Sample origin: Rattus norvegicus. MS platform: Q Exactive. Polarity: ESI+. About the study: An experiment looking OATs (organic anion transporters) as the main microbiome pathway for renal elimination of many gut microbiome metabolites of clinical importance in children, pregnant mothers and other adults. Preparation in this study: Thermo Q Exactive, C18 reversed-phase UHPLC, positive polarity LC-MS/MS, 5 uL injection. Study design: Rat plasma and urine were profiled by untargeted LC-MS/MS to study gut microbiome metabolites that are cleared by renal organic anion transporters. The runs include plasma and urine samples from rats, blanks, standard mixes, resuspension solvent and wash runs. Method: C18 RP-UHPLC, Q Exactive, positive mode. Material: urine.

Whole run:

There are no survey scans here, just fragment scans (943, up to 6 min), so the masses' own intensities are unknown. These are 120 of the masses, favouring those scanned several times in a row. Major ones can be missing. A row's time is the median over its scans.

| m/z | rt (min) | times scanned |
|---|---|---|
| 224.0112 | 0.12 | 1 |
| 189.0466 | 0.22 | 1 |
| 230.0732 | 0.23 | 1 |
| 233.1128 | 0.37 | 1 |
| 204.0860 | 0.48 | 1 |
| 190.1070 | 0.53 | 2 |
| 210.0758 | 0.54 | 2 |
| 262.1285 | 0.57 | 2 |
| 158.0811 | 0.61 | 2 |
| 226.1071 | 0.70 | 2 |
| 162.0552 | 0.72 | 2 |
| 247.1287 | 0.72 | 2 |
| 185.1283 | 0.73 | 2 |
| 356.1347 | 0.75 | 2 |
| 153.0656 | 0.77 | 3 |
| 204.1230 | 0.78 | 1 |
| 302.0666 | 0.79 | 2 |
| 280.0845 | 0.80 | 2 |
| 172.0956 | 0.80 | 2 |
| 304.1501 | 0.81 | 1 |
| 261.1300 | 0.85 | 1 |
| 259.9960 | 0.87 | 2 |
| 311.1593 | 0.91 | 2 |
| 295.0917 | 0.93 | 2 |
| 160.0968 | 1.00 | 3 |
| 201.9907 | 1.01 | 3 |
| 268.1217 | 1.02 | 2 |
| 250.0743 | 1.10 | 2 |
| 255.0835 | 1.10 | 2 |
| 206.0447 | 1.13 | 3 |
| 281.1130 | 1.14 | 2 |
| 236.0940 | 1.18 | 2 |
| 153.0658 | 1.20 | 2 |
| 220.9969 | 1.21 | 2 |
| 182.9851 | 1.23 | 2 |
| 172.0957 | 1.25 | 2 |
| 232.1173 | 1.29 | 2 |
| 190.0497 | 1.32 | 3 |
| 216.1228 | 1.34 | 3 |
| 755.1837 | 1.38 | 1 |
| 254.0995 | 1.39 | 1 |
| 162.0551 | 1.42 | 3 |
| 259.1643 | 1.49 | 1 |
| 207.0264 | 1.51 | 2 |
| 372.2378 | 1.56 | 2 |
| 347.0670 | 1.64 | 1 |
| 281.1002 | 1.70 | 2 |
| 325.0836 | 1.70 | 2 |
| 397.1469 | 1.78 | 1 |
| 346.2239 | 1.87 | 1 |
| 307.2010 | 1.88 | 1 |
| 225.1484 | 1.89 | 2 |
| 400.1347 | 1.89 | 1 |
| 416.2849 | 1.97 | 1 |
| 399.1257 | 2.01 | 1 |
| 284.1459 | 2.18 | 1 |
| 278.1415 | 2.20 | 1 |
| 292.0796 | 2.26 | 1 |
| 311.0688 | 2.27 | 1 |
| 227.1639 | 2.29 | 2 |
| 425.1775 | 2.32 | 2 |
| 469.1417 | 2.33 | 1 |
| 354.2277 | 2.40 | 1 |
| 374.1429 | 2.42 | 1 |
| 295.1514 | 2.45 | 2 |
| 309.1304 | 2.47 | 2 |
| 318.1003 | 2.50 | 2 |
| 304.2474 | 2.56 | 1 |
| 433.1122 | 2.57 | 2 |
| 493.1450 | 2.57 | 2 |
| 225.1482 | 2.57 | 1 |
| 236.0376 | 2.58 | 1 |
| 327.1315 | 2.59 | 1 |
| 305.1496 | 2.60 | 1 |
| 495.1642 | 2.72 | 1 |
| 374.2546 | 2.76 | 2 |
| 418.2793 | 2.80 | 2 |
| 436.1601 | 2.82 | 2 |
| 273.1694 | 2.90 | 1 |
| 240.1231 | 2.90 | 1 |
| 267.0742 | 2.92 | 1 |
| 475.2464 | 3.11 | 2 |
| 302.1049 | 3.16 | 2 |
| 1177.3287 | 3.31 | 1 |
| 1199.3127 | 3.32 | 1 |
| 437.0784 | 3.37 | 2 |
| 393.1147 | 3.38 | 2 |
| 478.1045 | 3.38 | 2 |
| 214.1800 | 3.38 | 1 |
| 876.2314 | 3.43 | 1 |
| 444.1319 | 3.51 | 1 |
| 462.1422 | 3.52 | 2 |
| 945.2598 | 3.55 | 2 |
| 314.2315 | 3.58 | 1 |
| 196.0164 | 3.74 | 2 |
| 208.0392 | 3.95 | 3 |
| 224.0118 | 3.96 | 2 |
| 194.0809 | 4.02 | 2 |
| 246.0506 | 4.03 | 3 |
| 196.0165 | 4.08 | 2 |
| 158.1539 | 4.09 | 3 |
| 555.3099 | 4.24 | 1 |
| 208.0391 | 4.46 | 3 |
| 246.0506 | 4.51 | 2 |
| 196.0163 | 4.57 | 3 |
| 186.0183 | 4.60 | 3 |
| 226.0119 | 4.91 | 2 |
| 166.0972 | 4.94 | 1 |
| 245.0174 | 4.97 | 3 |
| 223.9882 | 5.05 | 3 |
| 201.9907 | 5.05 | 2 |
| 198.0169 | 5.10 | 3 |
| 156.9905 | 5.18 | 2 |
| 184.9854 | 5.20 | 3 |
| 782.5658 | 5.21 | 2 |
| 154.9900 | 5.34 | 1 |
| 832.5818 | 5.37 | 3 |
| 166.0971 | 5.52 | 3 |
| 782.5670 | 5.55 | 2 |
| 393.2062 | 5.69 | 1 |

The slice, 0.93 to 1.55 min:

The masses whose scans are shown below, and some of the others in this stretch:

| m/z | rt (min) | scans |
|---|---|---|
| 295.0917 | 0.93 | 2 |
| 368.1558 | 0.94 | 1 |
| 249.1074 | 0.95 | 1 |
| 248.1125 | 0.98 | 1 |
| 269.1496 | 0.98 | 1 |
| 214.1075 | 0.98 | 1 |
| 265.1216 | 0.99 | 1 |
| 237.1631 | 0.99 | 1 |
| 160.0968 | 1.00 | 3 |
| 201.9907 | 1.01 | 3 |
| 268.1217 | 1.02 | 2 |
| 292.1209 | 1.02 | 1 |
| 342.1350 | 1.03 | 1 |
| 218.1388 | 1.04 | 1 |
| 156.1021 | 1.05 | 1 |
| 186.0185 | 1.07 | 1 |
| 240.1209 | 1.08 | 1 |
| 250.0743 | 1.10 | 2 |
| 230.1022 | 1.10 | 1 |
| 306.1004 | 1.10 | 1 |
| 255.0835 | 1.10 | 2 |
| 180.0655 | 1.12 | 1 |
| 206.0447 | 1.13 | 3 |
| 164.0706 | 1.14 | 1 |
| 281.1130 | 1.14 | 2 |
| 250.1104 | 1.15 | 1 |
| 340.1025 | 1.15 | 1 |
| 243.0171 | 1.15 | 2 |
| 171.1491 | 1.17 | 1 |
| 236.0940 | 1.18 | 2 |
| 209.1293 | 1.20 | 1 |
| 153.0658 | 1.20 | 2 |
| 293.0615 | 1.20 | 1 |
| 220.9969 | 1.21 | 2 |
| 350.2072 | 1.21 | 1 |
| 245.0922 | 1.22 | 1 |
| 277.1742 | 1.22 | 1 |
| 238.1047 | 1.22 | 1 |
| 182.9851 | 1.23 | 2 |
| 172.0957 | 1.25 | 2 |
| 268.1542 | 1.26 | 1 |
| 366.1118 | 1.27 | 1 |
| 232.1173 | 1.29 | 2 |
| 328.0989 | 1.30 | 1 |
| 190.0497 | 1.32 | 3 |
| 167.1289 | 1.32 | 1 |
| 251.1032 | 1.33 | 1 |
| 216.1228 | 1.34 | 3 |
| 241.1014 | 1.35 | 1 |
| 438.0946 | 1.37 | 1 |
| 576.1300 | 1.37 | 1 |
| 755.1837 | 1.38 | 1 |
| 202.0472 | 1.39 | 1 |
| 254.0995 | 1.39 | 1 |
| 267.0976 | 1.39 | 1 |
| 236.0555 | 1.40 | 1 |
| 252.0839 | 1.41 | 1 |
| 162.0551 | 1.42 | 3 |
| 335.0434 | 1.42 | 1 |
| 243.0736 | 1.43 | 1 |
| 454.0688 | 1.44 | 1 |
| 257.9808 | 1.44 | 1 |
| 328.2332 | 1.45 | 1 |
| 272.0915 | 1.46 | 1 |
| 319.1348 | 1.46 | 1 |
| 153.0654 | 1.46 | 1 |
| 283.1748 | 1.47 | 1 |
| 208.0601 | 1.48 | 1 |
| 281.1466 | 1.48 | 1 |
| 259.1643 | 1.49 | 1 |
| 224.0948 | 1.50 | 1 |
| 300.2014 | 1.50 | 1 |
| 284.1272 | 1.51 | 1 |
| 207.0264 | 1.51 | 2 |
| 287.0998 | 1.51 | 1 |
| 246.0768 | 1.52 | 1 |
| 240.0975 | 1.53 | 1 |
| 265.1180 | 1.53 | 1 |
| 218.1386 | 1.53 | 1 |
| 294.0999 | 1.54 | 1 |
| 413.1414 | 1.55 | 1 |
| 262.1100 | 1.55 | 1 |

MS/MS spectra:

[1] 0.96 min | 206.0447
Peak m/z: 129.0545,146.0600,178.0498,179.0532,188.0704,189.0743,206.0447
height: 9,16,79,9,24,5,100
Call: [M+H]+ of C10H7NO4, probably xanthurenic acid, O=C(O)c1cc(O)c2cccc(O)c2n1. (p = 0.75).
Chance of each structure for C10H7NO4 [M+H]+: xanthurenic acid, O=C(O)c1cc(O)c2cccc(O)c2n1 (0.75); none of these (0.25)
Peak formulas, by exact mass: 178.0498 C9H8NO3+; 206.0447 C10H8NO4+ precursor

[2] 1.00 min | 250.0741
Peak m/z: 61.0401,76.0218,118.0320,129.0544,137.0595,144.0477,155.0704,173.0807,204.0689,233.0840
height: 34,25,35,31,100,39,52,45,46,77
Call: C9H16NO5S+; most likely C9H15NO5S as [M+H]+. No structure assigned. (p = 0.96). Likely class: Carboxylic acids and derivatives.
Chance of each structure for C9H15NO5S [M+H]+: CC(=O)NC(CSCC(C)C(=O)O)C(=O)O (0.15); 3-[(2R)-2-acetamido-2-carboxyethyl]sulfanylbutanoic acid, CC(=O)NC(CSC(C)CC(=O)O)C(=O)O (0.10); none of these (0.75)
Peak formulas, by exact mass: 76.0218 C2H6NS+; 118.0320 C4H8NOS+; 129.0544 C6H9O3+; 137.0595 C8H9O2+; 144.0477 C6H10NOS+; 155.0704 C8H11O3+; 173.0807 C8H13O4+; 204.0689 C8H14NO3S+

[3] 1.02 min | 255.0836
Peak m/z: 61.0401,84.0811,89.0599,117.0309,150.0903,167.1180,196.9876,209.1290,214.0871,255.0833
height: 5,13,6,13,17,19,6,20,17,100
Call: By mass alone: 89.0599 C4H9O2+, 84.0811 C5H10N+. No confident formula. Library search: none.

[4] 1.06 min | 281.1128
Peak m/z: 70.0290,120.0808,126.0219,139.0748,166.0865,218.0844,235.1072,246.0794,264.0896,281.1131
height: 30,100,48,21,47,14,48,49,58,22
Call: C13H17N2O5+; most likely C13H16N2O5 as [M+H]+. No structure assigned. (p = 0.98).
Chance of each structure for C13H16N2O5 [M+H]+: Asp-Phe, NC(CC(=O)O)C(=O)NC(Cc1ccccc1)C(=O)O (0.09); beta-aspartyl-phenylalanine, NC(CC(=O)NC(Cc1ccccc1)C(=O)O)C(=O)O (0.05); none of these (0.86)
Peak formulas, by exact mass: 70.0290 C3H4NO+; 120.0808 C8H10N+; 139.0748 C8H11O2+; 166.0865 C9H12NO2+; 235.1072 C12H15N2O3+; 281.1131 C13H17N2O5+ precursor

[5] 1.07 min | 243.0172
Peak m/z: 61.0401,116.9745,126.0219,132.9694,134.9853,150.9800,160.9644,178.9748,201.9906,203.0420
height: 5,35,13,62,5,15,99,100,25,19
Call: Likely inorganic or metal-containing ion. (p = 0.80)

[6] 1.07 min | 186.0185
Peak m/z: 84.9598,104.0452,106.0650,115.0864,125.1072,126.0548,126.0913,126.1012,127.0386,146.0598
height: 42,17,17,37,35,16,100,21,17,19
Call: No confident formula. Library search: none.

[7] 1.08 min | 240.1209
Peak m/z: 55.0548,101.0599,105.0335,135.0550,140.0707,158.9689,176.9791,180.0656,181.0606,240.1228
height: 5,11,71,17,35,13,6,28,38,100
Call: By mass alone: 101.0599 C5H9O2+, 55.0548 C4H7+. No confident formula. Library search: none.

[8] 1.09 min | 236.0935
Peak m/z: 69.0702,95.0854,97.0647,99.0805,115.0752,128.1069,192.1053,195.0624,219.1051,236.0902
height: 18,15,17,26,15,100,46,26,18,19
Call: By mass alone: 128.1069 C7H14NO+, 115.0752 C6H11O2+, 99.0805 C6H11O+, 97.0647 C6H9O+, 95.0854 C7H11+, 69.0702 C5H9+. No confident formula. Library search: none.

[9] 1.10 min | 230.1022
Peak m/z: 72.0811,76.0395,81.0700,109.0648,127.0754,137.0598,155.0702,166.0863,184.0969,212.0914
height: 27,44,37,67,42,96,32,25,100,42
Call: A weak lead: FA 8:2;O2 amide of glycine, C10H15NO5, [M+H]+. (p = 0.65).
Peak formulas, by exact mass: 72.0811 C4H10N+; 76.0395 C2H6NO2+; 81.0700 C6H9+; 109.0648 C7H9O+; 127.0754 C7H11O2+; 137.0598 C8H9O2+; 155.0702 C8H11O3+; 166.0863 C9H12NO2+; 184.0969 C9H14NO3+; 212.0914 C10H14NO4+

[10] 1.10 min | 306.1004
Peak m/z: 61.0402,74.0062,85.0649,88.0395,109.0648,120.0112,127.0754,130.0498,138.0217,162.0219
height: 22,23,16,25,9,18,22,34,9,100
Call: Best ion formula, uncertain: C12H20NO6S+. (p = 0.51).
Peak formulas, by exact mass: 74.0062 C2H4NS+; 85.0649 C5H9O+; 88.0395 C3H6NO2+; 109.0648 C7H9O+; 120.0112 C3H6NO2S+; 127.0754 C7H11O2+; 130.0498 C5H8NO3+; 138.0217 C3H8NO3S+; 162.0219 C5H8NO3S+

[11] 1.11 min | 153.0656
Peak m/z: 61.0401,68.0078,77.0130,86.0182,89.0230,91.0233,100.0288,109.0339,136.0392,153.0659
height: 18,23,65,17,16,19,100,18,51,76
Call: C7H9N2O2+; most likely C7H8N2O2 as [M+H]+. No structure assigned.

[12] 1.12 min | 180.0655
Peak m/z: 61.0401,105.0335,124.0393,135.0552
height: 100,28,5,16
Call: Best ion formula, uncertain: C9H10NO3+. May be an in-source fragment. Some main peaks are unassigned, so the spectrum may be mixed.

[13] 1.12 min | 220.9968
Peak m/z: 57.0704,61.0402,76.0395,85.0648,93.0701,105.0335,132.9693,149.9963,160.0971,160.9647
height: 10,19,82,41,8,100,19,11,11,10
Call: Reads as iron adduct ion (FeC3H9N4O4+). A better scan would help confirm this. (p = 0.82)

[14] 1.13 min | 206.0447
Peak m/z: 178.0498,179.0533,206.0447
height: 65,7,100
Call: [M+H]+ of C10H7NO4, probably xanthurenic acid, O=C(O)c1cc(O)c2cccc(O)c2n1. (p = 0.72). Likely class: Quinolines and derivatives.
Chance of each structure for C10H7NO4 [M+H]+: xanthurenic acid, O=C(O)c1cc(O)c2cccc(O)c2n1 (0.72); none of these (0.28)
Peak formulas, by exact mass: 178.0498 C9H8NO3+; 206.0447 C10H8NO4+ precursor

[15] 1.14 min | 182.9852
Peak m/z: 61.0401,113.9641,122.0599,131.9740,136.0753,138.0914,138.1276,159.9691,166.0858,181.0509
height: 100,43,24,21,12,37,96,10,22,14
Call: No confident formula. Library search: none.

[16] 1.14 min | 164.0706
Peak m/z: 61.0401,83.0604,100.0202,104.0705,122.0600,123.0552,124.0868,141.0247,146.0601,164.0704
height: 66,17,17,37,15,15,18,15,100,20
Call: The ion is C9H10NO2+.

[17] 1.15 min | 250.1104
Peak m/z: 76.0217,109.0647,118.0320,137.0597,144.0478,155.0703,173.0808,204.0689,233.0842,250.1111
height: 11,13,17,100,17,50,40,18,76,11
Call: Best ion formula, uncertain: C10H20NO4S+. (p = 0.81).
Peak formulas, by exact mass: 76.0217 C2H6NS+; 109.0647 C7H9O+; 118.0320 C4H8NOS+; 137.0597 C8H9O2+; 144.0478 C6H10NOS+; 155.0703 C8H11O3+; 173.0808 C8H13O4+; 204.0689 C8H14NO3S+; 233.0842 C10H17O4S+; 250.1111 C10H20NO4S+ precursor

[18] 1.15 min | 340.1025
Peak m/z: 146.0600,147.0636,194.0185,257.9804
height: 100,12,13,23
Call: C15H18NO8+; most likely C15H17NO8 as [M+H]+. No structure assigned. (p = 0.89).
Chance of each structure for C15H17NO8 [M+H]+: O=C(Oc1c(CO)[nH]c2ccccc12)C1OC(O)(CO)C(O)C1O (0.39); none of these (0.61)
Peak formulas, by exact mass: 146.0600 C9H8NO+

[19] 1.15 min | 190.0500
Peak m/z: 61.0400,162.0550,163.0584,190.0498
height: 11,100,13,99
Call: [M+H]+ of C10H7NO3, probably Kynurenic acid, O=C(O)c1cc(=O)c2ccccc2[nH]1. A better scan would help confirm this. (p = 0.72).
Chance of each structure for C10H7NO3 [M+H]+: Kynurenic acid, O=C(O)c1cc(=O)c2ccccc2[nH]1 (0.72); none of these (0.28)
Peak formulas, by exact mass: 162.0550 C9H8NO2+; 190.0498 C10H8NO3+ precursor

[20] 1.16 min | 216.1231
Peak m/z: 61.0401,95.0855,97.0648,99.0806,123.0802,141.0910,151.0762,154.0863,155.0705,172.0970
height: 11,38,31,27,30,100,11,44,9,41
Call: The ion is C10H18NO4+. (p = 0.99). Likely class: Carboxylic acids and derivatives.
Peak formulas, by exact mass: 95.0855 C7H11+; 97.0648 C6H9O+; 99.0806 C6H11O+; 123.0802 C8H11O+; 141.0910 C8H13O2+; 151.0762 C9H11O2+; 154.0863 C8H12NO2+; 155.0705 C8H11O3+; 172.0970 C8H14NO3+

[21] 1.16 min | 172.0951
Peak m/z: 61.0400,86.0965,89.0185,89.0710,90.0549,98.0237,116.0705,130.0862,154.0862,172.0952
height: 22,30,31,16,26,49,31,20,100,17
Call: By mass alone: 154.0862 C8H12NO2+, 130.0862 C6H12NO2+, 116.0705 C5H10NO2+, 98.0237 C4H4NO2+, 90.0549 C3H8NO2+, 86.0965 C5H12N+. No confident formula. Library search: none.

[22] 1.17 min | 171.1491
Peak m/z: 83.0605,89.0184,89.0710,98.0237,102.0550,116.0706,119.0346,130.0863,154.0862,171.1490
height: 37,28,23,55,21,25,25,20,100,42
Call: Best ion formula, uncertain: C9H19N2O+. This spectrum alone may not be enough to confirm it. Some main peaks are unassigned, so the spectrum may be mixed.

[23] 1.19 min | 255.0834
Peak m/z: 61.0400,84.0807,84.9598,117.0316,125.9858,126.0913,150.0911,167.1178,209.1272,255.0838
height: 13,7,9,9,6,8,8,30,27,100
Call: By mass alone: 150.0911 C9H12NO+, 84.0807 C5H10N+. No confident formula. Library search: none.

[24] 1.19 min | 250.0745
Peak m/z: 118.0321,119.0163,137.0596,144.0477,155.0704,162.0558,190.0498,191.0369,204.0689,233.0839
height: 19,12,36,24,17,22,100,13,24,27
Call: C9H16NO5S+; most likely C9H15NO5S as [M+H]+. No structure assigned. (p = 0.96). Likely class: Carboxylic acids and derivatives.
Chance of each structure for C9H15NO5S [M+H]+: 3-[(2R)-2-acetamido-2-carboxyethyl]sulfanylbutanoic acid, CC(=O)NC(CSC(C)CC(=O)O)C(=O)O (0.11); CC(=O)NC(CSCC(C)C(=O)O)C(=O)O (0.08); none of these (0.81)
Peak formulas, by exact mass: 118.0321 C4H8NOS+; 119.0163 C4H7O2S+; 137.0596 C8H9O2+; 144.0477 C6H10NOS+; 155.0704 C8H11O3+; 162.0558 C9H8NO2+; 191.0369 C7H11O4S+; 204.0689 C8H14NO3S+

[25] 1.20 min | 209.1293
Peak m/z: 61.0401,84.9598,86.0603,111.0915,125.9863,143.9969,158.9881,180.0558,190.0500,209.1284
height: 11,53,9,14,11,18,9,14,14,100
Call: By mass alone: 111.0915 C6H11N2+, 86.0603 C4H8NO+. No confident formula. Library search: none.

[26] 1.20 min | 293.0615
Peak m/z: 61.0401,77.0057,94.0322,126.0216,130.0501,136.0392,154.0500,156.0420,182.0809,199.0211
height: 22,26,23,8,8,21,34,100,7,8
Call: By mass alone: 130.0501 C5H8NO3+. Formula candidates: C9H13N2O9+, score 0.48. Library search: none.

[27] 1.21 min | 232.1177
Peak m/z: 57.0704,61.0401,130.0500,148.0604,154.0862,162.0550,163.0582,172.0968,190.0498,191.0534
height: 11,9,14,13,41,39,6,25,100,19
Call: C10H18NO5+; most likely C10H17NO5 as [M+H]+. No structure assigned. (p = 0.81).
Chance of each structure for C10H17NO5 [M+H]+: CC(C)CC(=O)NC(CCC(=O)O)C(=O)O (0.10); 2-(2-methylbutanoylamino)pentanedioic acid, CCC(C)C(=O)NC(CCC(=O)O)C(=O)O (0.03); none of these (0.87)
Peak formulas, by exact mass: 57.0704 C4H9+; 130.0500 C5H8NO3+; 148.0604 C5H10NO4+; 154.0862 C8H12NO2+; 162.0550 C9H8NO2+; 172.0968 C8H14NO3+

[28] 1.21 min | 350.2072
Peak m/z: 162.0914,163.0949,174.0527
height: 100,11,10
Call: Best ion formula, uncertain: C18H28N3O4+. (p = 0.70).
Chance of each structure for C18H27N3O4 [M+H]+: 2-acetamido-6-[[4-(propylamino)benzoyl]amino]hexanoic acid, CCCNc1ccc(C(=O)NCCCCC(NC(C)=O)C(=O)O)cc1 (0.14); none of these (0.86)
Peak formulas, by exact mass: 162.0914 C10H12NO+

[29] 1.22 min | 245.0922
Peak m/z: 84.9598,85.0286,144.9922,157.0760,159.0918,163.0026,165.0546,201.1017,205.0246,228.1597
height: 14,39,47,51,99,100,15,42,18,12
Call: Losses from the precursor: CO2 to 201.1017, C3H2O3 to 159.0918. By mass alone: 159.0918 C10H11N2+, 157.0760 C10H9N2+, 85.0286 C4H5O2+. No confident formula. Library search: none.

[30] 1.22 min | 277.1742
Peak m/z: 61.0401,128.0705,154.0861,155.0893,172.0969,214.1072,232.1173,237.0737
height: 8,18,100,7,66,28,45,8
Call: Losses from the precursor: C2H7N to 232.1173. By mass alone: 172.0969 C8H14NO3+, 128.0705 C6H10NO2+. Formula candidates: C12H25N2O5+, score 0.13. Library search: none.

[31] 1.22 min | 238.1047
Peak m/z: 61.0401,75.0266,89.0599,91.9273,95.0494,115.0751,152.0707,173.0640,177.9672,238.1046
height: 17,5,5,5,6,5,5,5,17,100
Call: The ion is C10H17NNaO4+. This ion alone may not settle the call.

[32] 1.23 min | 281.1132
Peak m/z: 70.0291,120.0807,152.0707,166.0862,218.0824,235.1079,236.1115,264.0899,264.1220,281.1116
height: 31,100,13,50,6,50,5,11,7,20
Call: Tentatively beta-aspartyl-phenylalanine, NC(CC(=O)NC(Cc1ccccc1)C(=O)O)C(=O)O (C13H16N2O5, [M+H]+). (p = 0.60).
Chance of each structure for C13H16N2O5 [M+H]+: beta-aspartyl-phenylalanine, NC(CC(=O)NC(Cc1ccccc1)C(=O)O)C(=O)O (0.60); Asp-Phe, NC(CC(=O)O)C(=O)NC(Cc1ccccc1)C(=O)O (0.05); none of these (0.35)
Peak formulas, by exact mass: 70.0291 C3H4NO+; 120.0807 C8H10N+; 152.0707 C8H10NO2+; 166.0862 C9H12NO2+; 235.1079 C12H15N2O3+; 281.1116 C13H17N2O5+ precursor

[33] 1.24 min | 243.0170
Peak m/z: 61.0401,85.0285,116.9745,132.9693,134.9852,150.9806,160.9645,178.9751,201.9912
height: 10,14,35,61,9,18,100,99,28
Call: Likely inorganic or metal-containing ion. (p = 0.80)

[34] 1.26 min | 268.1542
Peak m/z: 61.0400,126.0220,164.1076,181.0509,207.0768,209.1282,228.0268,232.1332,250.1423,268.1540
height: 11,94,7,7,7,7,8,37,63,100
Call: Best ion formula, uncertain: C14H22NO4+. A better scan would help confirm this.

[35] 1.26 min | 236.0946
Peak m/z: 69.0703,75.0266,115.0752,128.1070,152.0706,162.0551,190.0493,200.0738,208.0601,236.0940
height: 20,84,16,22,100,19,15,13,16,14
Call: Best ion formula, uncertain: C9H18NO4S+. This spectrum alone may not be enough to confirm it. (p = 0.81).
Peak formulas, by exact mass: 69.0703 C5H9+; 75.0266 C3H7S+; 115.0752 C6H11O2+; 128.1070 C7H14NO+; 152.0706 C8H10NO2+; 200.0738 C9H14NO2S+; 236.0940 C9H18NO4S+ precursor

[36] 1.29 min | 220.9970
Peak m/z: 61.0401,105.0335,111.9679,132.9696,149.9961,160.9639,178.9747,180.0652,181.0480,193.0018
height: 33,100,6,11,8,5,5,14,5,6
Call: Reads as iron adduct ion (FeC3H9N4O4+). (p = 0.84)

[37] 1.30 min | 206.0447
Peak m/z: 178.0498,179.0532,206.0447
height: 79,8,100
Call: C10H8NO4+; most likely C10H7NO4 as [M+H]+. No structure assigned. (p = 0.99). Likely class: Quinolines and derivatives.
Chance of each structure for C10H7NO4 [M+H]+: xanthurenic acid, O=C(O)c1cc(O)c2cccc(O)c2n1 (0.36); 6-hydroxykynurenic acid, O=C(O)c1cc(=O)c2cc(O)ccc2[nH]1 (0.05); (8-hydroxy-4-oxo-1H-quinolin-2-yl) formate, O=COc1cc(=O)c2cccc(O)c2[nH]1 (0.04); none of these (0.55)
Peak formulas, by exact mass: 178.0498 C9H8NO3+; 206.0447 C10H8NO4+ precursor

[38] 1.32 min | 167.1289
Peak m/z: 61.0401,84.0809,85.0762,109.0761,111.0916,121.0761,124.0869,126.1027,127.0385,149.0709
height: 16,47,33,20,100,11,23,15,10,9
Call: The ion is C8H15N4+. (p = 1.00).
Peak formulas, by exact mass: 84.0809 C5H10N+; 85.0762 C4H9N2+; 109.0761 C6H9N2+; 111.0916 C6H11N2+; 121.0761 C7H9N2+; 124.0869 C6H10N3+; 126.1027 C6H12N3+

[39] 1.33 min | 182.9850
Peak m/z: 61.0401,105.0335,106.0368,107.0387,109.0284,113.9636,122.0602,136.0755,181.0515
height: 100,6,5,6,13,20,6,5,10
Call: Likely inorganic or metal-containing ion. A better scan would help confirm this. (p = 0.78)

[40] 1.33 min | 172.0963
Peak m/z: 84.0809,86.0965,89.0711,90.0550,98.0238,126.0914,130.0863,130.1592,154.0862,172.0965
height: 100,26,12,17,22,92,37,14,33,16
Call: The ion is C8H14NO3+. (p = 1.00). Likely class: Carboxylic acids and derivatives.
Peak formulas, by exact mass: 84.0809 C5H10N+; 86.0965 C5H12N+; 90.0550 C3H8NO2+; 98.0238 C4H4NO2+; 126.0914 C7H12NO+; 130.0863 C6H12NO2+; 154.0862 C8H12NO2+; 172.0965 C8H14NO3+ precursor

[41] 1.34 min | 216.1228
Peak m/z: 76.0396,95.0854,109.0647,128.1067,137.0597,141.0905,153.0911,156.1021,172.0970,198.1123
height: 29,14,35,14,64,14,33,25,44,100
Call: C10H18NO4+; most likely C10H17NO4 as [M+H]+. No structure assigned. (p = 0.84).
Peak formulas, by exact mass: 76.0396 C2H6NO2+; 95.0854 C7H11+; 109.0647 C7H9O+; 128.1067 C7H14NO+; 137.0597 C8H9O2+; 141.0905 C8H13O2+; 153.0911 C9H13O2+; 156.1021 C8H14NO2+; 172.0970 C8H14NO3+; 198.1123 C10H16NO3+

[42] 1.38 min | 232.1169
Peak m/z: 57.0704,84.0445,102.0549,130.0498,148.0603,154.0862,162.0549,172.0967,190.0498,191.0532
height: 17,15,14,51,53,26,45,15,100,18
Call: C10H18NO5+; most likely C10H17NO5 as [M+H]+. No structure assigned. (p = 0.80). Likely class: Carboxylic acids and derivatives.
Chance of each structure for C10H17NO5 [M+H]+: CC(C)CC(=O)NC(CCC(=O)O)C(=O)O (0.10); 2-(2-methylbutanoylamino)pentanedioic acid, CCC(C)C(=O)NC(CCC(=O)O)C(=O)O (0.03); none of these (0.87)
Peak formulas, by exact mass: 57.0704 C4H9+; 84.0445 C4H6NO+; 102.0549 C4H8NO2+; 130.0498 C5H8NO3+; 148.0603 C5H10NO4+; 154.0862 C8H12NO2+; 162.0549 C9H8NO2+; 172.0967 C8H14NO3+

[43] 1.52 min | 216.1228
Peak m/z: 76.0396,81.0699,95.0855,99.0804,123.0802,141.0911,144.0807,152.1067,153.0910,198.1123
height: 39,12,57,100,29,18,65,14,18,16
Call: The ion is C10H18NO4+. (p = 1.00). Likely class: Carboxylic acids and derivatives.
Chance of each structure for C10H17NO4 [M+H]+: CC1CCCC(CC(=O)NCC(=O)O)O1 (in silico) (0.09); 2-[(2,4,5-trimethyloxolane-3-carbonyl)amino]acetic acid, CC1OC(C)C(C(=O)NCC(=O)O)C1C (0.03); none of these (0.88)
Peak formulas, by exact mass: 76.0396 C2H6NO2+; 81.0699 C6H9+; 95.0855 C7H11+; 99.0804 C6H11O+; 123.0802 C8H11O+; 141.0911 C8H13O2+; 144.0807 C10H10N+; 152.1067 C9H14NO+; 153.0910 C9H13O2+; 198.1123 C10H16NO3+

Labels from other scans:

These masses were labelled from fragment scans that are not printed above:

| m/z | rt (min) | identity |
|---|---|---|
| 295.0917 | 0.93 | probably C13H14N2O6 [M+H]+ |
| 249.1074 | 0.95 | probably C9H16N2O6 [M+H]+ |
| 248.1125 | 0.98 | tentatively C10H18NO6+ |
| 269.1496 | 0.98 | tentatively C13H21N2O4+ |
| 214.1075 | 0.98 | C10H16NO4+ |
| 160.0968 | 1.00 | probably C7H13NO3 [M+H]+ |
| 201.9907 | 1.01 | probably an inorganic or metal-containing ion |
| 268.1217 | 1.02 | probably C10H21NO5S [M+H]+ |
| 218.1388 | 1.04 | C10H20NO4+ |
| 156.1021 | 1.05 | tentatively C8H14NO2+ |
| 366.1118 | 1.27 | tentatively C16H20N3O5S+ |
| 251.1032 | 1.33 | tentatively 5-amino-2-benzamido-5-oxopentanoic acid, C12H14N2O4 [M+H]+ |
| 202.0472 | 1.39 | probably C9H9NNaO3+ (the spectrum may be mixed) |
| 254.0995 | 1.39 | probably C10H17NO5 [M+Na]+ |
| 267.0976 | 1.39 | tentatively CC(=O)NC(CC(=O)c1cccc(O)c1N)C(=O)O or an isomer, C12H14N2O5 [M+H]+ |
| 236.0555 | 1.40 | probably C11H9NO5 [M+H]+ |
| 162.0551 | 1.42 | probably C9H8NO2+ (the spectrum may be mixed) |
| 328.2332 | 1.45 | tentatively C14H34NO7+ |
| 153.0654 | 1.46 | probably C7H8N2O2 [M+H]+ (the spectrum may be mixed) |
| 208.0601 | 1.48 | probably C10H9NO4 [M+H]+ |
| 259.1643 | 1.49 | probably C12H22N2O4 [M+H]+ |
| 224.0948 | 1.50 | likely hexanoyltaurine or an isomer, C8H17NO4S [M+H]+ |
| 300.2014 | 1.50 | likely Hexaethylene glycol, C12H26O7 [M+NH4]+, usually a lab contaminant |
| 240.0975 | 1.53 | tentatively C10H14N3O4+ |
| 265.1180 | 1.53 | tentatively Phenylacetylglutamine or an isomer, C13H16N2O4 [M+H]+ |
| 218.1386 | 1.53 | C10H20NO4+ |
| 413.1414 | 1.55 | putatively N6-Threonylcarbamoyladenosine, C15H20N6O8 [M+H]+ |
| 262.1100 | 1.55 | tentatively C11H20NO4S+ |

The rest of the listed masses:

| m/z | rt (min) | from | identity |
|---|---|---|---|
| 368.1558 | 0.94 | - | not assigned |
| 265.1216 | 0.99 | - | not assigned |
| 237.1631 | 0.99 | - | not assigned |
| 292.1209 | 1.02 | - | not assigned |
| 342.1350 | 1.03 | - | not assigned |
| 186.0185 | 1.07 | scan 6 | not assigned |
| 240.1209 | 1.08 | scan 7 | not assigned |
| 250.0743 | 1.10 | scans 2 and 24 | probably C9H15NO5S [M+H]+ |
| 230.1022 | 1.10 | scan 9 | tentatively FA 8:2;O2 amide of glycine, C10H15NO5 [M+H]+ |
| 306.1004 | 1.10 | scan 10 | tentatively C12H20NO6S+ |
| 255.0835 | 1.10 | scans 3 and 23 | not assigned |
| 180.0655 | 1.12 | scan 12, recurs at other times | tentatively C9H10NO3+ (the spectrum may be mixed) (perhaps background, or a peak's tail) |
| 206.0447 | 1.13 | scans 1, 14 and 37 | likely xanthurenic acid, C10H7NO4 [M+H]+ |
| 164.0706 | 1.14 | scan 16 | probably C9H10NO2+ |
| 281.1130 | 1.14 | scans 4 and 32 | tentatively beta-aspartyl-phenylalanine, C13H16N2O5 [M+H]+ |
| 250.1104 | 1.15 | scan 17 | tentatively C10H20NO4S+ |
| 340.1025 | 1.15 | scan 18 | probably C15H17NO8 [M+H]+ |
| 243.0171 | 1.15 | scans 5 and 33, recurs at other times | probably an inorganic or metal-containing ion (perhaps background, or a peak's tail) |
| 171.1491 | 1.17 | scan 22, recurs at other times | tentatively C9H19N2O+ (the spectrum may be mixed) (perhaps background, or a peak's tail) |
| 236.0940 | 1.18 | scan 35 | tentatively C9H18NO4S+ |
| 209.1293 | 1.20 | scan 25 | not assigned |
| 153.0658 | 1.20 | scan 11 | probably C7H8N2O2 [M+H]+ |
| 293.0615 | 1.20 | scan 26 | not assigned |
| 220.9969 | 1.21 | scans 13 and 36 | probably an iron adduct ion |
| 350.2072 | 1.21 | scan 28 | tentatively C18H28N3O4+ |
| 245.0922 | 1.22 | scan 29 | not assigned |
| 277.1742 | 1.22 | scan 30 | not assigned |
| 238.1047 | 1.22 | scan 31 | probably C10H17NNaO4+ |
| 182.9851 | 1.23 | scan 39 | probably an inorganic or metal-containing ion |
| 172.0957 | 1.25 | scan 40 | C8H14NO3+ |
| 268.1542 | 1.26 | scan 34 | tentatively C14H22NO4+ |
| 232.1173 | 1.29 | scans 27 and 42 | probably C10H17NO5 [M+H]+ |
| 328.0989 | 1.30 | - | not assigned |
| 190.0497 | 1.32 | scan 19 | likely Kynurenic acid, C10H7NO3 [M+H]+ |
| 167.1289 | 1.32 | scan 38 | C8H15N4+ |
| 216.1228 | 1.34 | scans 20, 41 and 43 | probably C10H17NO4 [M+H]+ |
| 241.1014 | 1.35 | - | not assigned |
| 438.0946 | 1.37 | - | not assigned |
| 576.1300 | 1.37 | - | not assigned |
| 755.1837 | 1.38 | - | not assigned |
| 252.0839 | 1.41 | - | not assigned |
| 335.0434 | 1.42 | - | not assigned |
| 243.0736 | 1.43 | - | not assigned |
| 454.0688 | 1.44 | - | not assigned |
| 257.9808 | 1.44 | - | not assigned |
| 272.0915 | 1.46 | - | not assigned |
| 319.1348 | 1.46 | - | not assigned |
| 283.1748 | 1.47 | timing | probably [M+H]+ of the molecule that gives 300.2014 (likely Hexaethylene glycol), usually a lab contaminant |
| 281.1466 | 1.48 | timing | probably [M+Na]+ of the molecule that gives 259.1643 (C12H22N2O4) |
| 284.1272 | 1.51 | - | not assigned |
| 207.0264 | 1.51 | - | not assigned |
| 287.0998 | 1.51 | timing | probably [M+Na]+ of the molecule that gives 265.1180 (tentatively Phenylacetylglutamine or an isomer) |
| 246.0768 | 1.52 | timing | probably [M+Na]+ of the molecule that gives 224.0948 (likely hexanoyltaurine or an isomer) |
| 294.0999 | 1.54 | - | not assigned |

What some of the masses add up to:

- At 1.49 min, 2 masses probably come from one molecule, C12H22N2O4: 259.1643 [M+H]+ and 281.1466 [M+Na]+.
- At 1.50 min, 2 masses probably come from one molecule, likely hexanoyltaurine or an isomer (C8H17NO4S): 224.0948 [M+H]+ and 246.0768 [M+Na]+.
- At 1.50 min, 2 masses probably come from one molecule, likely Hexaethylene glycol (C12H26O7), usually a lab contaminant: 300.2014 [M+NH4]+ and 283.1748 [M+H]+.
- At 1.53 min, 2 masses probably come from one molecule, tentatively Phenylacetylglutamine or an isomer (C13H16N2O4): 265.1180 [M+H]+ and 287.0998 [M+Na]+.